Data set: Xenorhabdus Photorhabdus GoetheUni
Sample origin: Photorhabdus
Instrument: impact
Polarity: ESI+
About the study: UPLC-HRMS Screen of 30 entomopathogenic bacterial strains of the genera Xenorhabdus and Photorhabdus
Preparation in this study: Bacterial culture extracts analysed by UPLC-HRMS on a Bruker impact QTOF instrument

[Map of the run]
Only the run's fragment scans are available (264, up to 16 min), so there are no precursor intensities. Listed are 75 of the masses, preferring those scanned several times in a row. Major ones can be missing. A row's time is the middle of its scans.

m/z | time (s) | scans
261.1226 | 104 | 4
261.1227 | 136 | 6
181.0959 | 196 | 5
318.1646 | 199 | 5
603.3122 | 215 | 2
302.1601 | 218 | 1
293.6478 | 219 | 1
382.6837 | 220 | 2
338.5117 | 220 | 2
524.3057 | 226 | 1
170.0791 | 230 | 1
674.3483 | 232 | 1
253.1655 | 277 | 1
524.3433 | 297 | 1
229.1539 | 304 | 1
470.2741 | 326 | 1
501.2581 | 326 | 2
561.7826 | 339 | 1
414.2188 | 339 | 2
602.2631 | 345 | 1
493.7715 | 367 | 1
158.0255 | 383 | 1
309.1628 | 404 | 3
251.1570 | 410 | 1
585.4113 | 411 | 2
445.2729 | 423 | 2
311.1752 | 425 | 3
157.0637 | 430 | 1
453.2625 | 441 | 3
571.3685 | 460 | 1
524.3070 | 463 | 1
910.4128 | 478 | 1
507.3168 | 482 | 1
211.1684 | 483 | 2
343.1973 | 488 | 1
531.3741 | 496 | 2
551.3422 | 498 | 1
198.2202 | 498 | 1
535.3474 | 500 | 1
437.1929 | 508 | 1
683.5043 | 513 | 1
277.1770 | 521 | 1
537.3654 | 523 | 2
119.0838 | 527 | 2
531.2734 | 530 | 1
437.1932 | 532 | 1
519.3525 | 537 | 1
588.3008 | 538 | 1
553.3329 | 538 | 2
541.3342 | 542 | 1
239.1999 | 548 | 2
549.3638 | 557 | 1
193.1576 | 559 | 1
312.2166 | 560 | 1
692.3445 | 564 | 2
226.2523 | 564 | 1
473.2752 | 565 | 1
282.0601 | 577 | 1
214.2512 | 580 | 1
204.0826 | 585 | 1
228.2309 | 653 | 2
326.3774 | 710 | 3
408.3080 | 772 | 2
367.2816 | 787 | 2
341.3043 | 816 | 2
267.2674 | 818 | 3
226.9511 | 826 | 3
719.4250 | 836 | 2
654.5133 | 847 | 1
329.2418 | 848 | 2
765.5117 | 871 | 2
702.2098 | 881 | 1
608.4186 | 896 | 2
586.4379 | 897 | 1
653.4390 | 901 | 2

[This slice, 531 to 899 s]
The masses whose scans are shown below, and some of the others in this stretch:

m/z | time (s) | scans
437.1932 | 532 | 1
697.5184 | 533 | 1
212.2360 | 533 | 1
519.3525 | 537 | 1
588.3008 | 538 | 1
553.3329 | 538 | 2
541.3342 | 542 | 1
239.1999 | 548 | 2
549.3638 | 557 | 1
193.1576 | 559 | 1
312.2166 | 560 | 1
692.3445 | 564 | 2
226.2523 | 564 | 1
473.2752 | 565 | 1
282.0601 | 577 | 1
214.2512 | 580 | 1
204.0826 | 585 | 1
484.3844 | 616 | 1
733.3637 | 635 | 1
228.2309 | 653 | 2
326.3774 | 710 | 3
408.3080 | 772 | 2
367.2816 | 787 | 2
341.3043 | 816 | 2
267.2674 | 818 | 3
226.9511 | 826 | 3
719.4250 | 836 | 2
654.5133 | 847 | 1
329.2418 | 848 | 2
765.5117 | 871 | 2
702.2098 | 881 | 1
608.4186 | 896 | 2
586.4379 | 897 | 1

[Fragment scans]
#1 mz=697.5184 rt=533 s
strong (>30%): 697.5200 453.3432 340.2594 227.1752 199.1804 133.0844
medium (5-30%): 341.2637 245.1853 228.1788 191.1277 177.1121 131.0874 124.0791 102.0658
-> Ion C36H69N6O7+, likely [M+H]+ of C36H68N6O7; structure open. Estimated probability 0.85. Class: Carboxylic acids and derivatives.
Structure candidates for C36H68N6O7 [M+H]+, most likely first:
- CC(C)CC(N)C(=O)NC(CC(C)C)C(=O)NC(CC(C)C)C(=O)NC(CC(C)C)C(=O)NC(CC(C)C)C(=O)NC(CC(C)C)C(=O)O: 0.33
- something else: 0.67
Assigned peaks:
- 697.5200 C36H69N6O7+ (precursor)
- 453.3432 C24H45N4O4+
- 199.1804 C11H23N2O+
- 102.0658 C3H8N3O+

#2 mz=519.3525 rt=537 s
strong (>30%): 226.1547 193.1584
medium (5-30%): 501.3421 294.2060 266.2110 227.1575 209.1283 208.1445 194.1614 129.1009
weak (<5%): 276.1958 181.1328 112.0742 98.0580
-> Ion C28H47N4O5+, likely [M+H]+ of C28H46N4O5; structure open. Estimated probability 0.98. Class: Carboxylic acids and derivatives.
Structure candidates, most likely first:
- CC(C)CCCCCC=CC=CC(=O)NC(C(=O)NC1CCCCNC(=O)C=CC(C)NC1=O)C(C)O as [M+H]+: 0.43
- CC(C)CCCCCC=CC=CC(=O)NC(C(=O)NC1CC(O)CCNC(=O)CCC(C)NC1=O)C(C)O as [M+H-H2O]+: 0.06
- something else: 0.51
Assigned peaks:
- 501.3421 C28H45N4O4+
- 276.1958 C17H26NO2+
- 266.2110 C16H28NO2+
- 193.1584 C13H21O+
- 181.1328 C10H17N2O+
- 129.1009 C6H13N2O+
- 112.0742 C6H10NO+
- 98.0580 C5H8NO+

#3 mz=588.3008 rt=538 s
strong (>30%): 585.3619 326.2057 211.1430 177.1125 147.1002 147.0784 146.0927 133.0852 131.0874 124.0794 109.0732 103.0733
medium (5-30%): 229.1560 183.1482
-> No confident match or formula.

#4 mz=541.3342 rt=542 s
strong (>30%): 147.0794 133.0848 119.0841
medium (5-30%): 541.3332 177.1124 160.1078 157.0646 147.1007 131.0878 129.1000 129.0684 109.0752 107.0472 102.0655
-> Appears at about the same time as scan 2, and together they fit one molecule, C28H46N4O5, as [M+H]+ there and [M+Na]+ here. The ion is then C28H46N4NaO5+.
Assigned peaks:
- 541.3332 C28H46N4NaO5+ (precursor)
- 157.0646 C11H9O+
- 147.1007 C7H15O3+
- 147.0794 C10H11O+
- 129.1000 C6H13N2O+
- 129.0684 C10H9+
- 119.0841 C9H11+
- 109.0752 C6H9N2+
- 102.0655 C3H8N3O+

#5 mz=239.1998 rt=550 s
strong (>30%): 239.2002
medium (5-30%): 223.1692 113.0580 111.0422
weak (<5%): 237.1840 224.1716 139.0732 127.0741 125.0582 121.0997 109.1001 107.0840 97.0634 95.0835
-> Ion C15H27O2+, likely [M+H]+ of C15H26O2; structure open. Estimated probability 0.99.
Assigned peaks:
- 239.2002 C15H27O2+ (precursor)
- 223.1692 C14H23O2+
- 139.0732 C8H11O2+
- 127.0741 C7H11O2+
- 125.0582 C7H9O2+
- 121.0997 C9H13+
- 113.0580 C6H9O2+
- 111.0422 C6H7O2+
- 109.1001 C8H13+
- 107.0840 C8H11+
- 97.0634 C6H9O+
- 95.0835 C7H11+

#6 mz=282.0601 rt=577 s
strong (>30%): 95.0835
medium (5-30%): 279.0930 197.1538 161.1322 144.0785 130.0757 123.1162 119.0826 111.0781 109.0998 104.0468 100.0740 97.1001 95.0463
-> By mass alone: 97.1001 C7H13+. Ranked ion formulas (unconfirmed): C13H16NO2S2+ 0.19.

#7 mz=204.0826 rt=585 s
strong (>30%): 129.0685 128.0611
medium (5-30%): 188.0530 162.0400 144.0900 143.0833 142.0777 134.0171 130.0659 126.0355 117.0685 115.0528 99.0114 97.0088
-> Tentative composition C12H14NS+. Estimated probability 0.55.
Structure candidates for C12H13NS [M+H]+, most likely first:
- CNCc1ccccc1-c1cccs1: 0.10
- 4,6,8-trimethyl-1H-quinoline-2-thione, Cc1cc(C)c2[nH]c(=S)cc(C)c2c1: 0.05
- something else: 0.85
Assigned peaks:
- 188.0530 C11H10NS+
- 143.0833 C11H11+
- 129.0685 C10H9+
- 126.0355 C6H8NS+
- 117.0685 C9H9+
- 115.0528 C9H7+
- 97.0088 C5H5S+

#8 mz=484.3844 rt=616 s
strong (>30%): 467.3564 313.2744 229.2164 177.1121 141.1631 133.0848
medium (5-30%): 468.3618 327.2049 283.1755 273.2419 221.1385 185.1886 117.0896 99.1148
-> The ion is C24H54NO8+. Estimated probability 1.00. Class: Organooxygen compounds.
Assigned peaks:
- 467.3564 C24H51O8+
- 283.1755 C12H27O7+
- 229.2164 C14H29O2+
- 185.1886 C12H25O+
- 177.1121 C8H17O4+
- 141.1631 C10H21+
- 133.0848 C6H13O3+
- 117.0896 C6H13O2+
- 99.1148 C7H15+

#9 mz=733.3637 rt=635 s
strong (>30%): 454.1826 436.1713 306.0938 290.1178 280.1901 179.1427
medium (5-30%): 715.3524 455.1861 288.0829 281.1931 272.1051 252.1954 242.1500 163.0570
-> Mass differences fit H2O to 715.3524.

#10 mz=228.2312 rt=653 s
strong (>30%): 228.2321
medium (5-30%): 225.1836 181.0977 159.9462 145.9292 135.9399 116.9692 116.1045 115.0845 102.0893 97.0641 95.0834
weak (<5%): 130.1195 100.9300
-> Tentative composition C14H30NO+.

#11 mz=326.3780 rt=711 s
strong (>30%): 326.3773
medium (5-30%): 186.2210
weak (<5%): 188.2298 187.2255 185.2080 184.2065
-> [M]+ of C22H48N; probably Didecyl-dimethylammonium, CCCCCCCCCC[N+](C)(C)CCCCCCCCCC or a near isomer. Estimated probability 0.77. Class: Organonitrogen compounds. This scan alone may not settle the call.
Structure candidates for C22H48N [M]+, most likely first:
- Didecyl-dimethylammonium, CCCCCCCCCC[N+](C)(C)CCCCCCCCCC: 0.46
- something else: 0.54
Assigned peaks:
- 326.3773 C22H48N+ (precursor)
- 186.2210 C12H28N+

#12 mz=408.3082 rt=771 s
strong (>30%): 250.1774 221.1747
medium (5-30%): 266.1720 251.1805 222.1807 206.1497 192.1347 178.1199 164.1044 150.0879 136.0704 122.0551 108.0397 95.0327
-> Ranked ion formulas (unconfirmed): C24H42NO4+ 0.73. Assuming C24H42NO4+: fragments: 266.1720 C15H24NO3+, 250.1774 C15H24NO2+, 192.1347 C12H18NO+, 178.1199 C11H16NO+, 164.1044 C10H14NO+, 95.0327 C2H7O4+.

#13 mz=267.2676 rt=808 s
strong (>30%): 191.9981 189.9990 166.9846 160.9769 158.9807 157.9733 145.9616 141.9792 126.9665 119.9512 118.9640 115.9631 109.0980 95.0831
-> Tentative composition C18H35O+. This scan alone may not settle the call. Some main peaks are unassigned, so the spectrum may be mixed.

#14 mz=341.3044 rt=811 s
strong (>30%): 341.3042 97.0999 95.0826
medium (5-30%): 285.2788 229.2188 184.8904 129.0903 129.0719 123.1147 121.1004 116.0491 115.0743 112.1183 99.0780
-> The ion is C21H41O3+. This scan alone may not settle the call.

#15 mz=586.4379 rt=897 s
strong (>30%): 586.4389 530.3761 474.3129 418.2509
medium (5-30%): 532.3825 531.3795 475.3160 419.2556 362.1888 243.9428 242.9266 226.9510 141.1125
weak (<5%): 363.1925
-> Ion C36H61NO3P+, likely [M+H]+ of C36H60NO3P; structure open. Estimated probability 0.80. Class: Benzene and substituted derivatives.
Structure candidates for C36H60NO3P [M+H]+, most likely first:
- CCCCN(CCCC)P(=O)(Oc1ccc(C(C)(C)C)cc1C(C)(C)C)Oc1ccc(C(C)(C)C)cc1C(C)(C)C (in silico): 0.11
- CC(C)(C)c1cc(C(C)(C)C)c(OP(N)(=O)Oc2c(C(C)(C)C)cc(C(C)(C)C)cc2C(C)(C)C)c(C(C)(C)C)c1 (in silico): 0.03
- something else: 0.86
Assigned peaks:
- 586.4389 C36H61NO3P+ (precursor)
- 530.3761 C32H53NO3P+
- 474.3129 C28H45NO3P+
- 418.2509 C24H37NO3P+

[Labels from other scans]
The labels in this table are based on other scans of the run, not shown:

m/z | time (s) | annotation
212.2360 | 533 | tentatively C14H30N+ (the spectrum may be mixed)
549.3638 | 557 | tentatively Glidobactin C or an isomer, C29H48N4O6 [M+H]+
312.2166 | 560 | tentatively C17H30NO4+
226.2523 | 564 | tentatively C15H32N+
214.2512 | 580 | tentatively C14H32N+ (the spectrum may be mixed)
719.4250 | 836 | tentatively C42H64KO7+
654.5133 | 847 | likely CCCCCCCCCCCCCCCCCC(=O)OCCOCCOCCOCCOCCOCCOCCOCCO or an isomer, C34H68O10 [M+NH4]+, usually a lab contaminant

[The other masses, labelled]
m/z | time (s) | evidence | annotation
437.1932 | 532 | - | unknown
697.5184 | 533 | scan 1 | probably C36H68N6O7 [M+H]+
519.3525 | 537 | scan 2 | probably C28H46N4O5 [M+H]+
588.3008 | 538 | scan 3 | unknown
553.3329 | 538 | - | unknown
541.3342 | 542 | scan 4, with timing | probably [M+Na]+ of the molecule that gives 519.3525 (C28H46N4O5)
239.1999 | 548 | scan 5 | probably C15H26O2 [M+H]+
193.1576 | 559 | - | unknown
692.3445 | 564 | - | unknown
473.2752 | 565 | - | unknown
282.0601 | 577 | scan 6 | unknown
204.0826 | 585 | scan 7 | tentatively C12H14NS+
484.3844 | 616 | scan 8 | C24H54NO8+
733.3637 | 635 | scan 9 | unknown
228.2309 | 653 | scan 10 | tentatively C14H30NO+
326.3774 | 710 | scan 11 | likely Didecyl-dimethylammonium or an isomer, C22H48N [M]+, usually a lab contaminant
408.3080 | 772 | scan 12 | unknown
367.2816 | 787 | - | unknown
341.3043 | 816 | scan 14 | probably C21H41O3+
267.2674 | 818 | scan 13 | tentatively C18H35O+ (the spectrum may be mixed)
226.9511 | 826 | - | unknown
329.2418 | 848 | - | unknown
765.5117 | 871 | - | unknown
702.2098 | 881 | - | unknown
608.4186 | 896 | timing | probably [M+Na]+ of the molecule that gives 586.4379 (C36H60NO3P)
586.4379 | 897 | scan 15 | probably C36H60NO3P [M+H]+

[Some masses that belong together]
- At 537 s, 2 masses probably come from one molecule, C28H46N4O5: 519.3525 [M+H]+ and 541.3342 [M+Na]+.
- At 897 s, 2 masses probably come from one molecule, C36H60NO3P: 586.4379 [M+H]+ and 608.4186 [M+Na]+.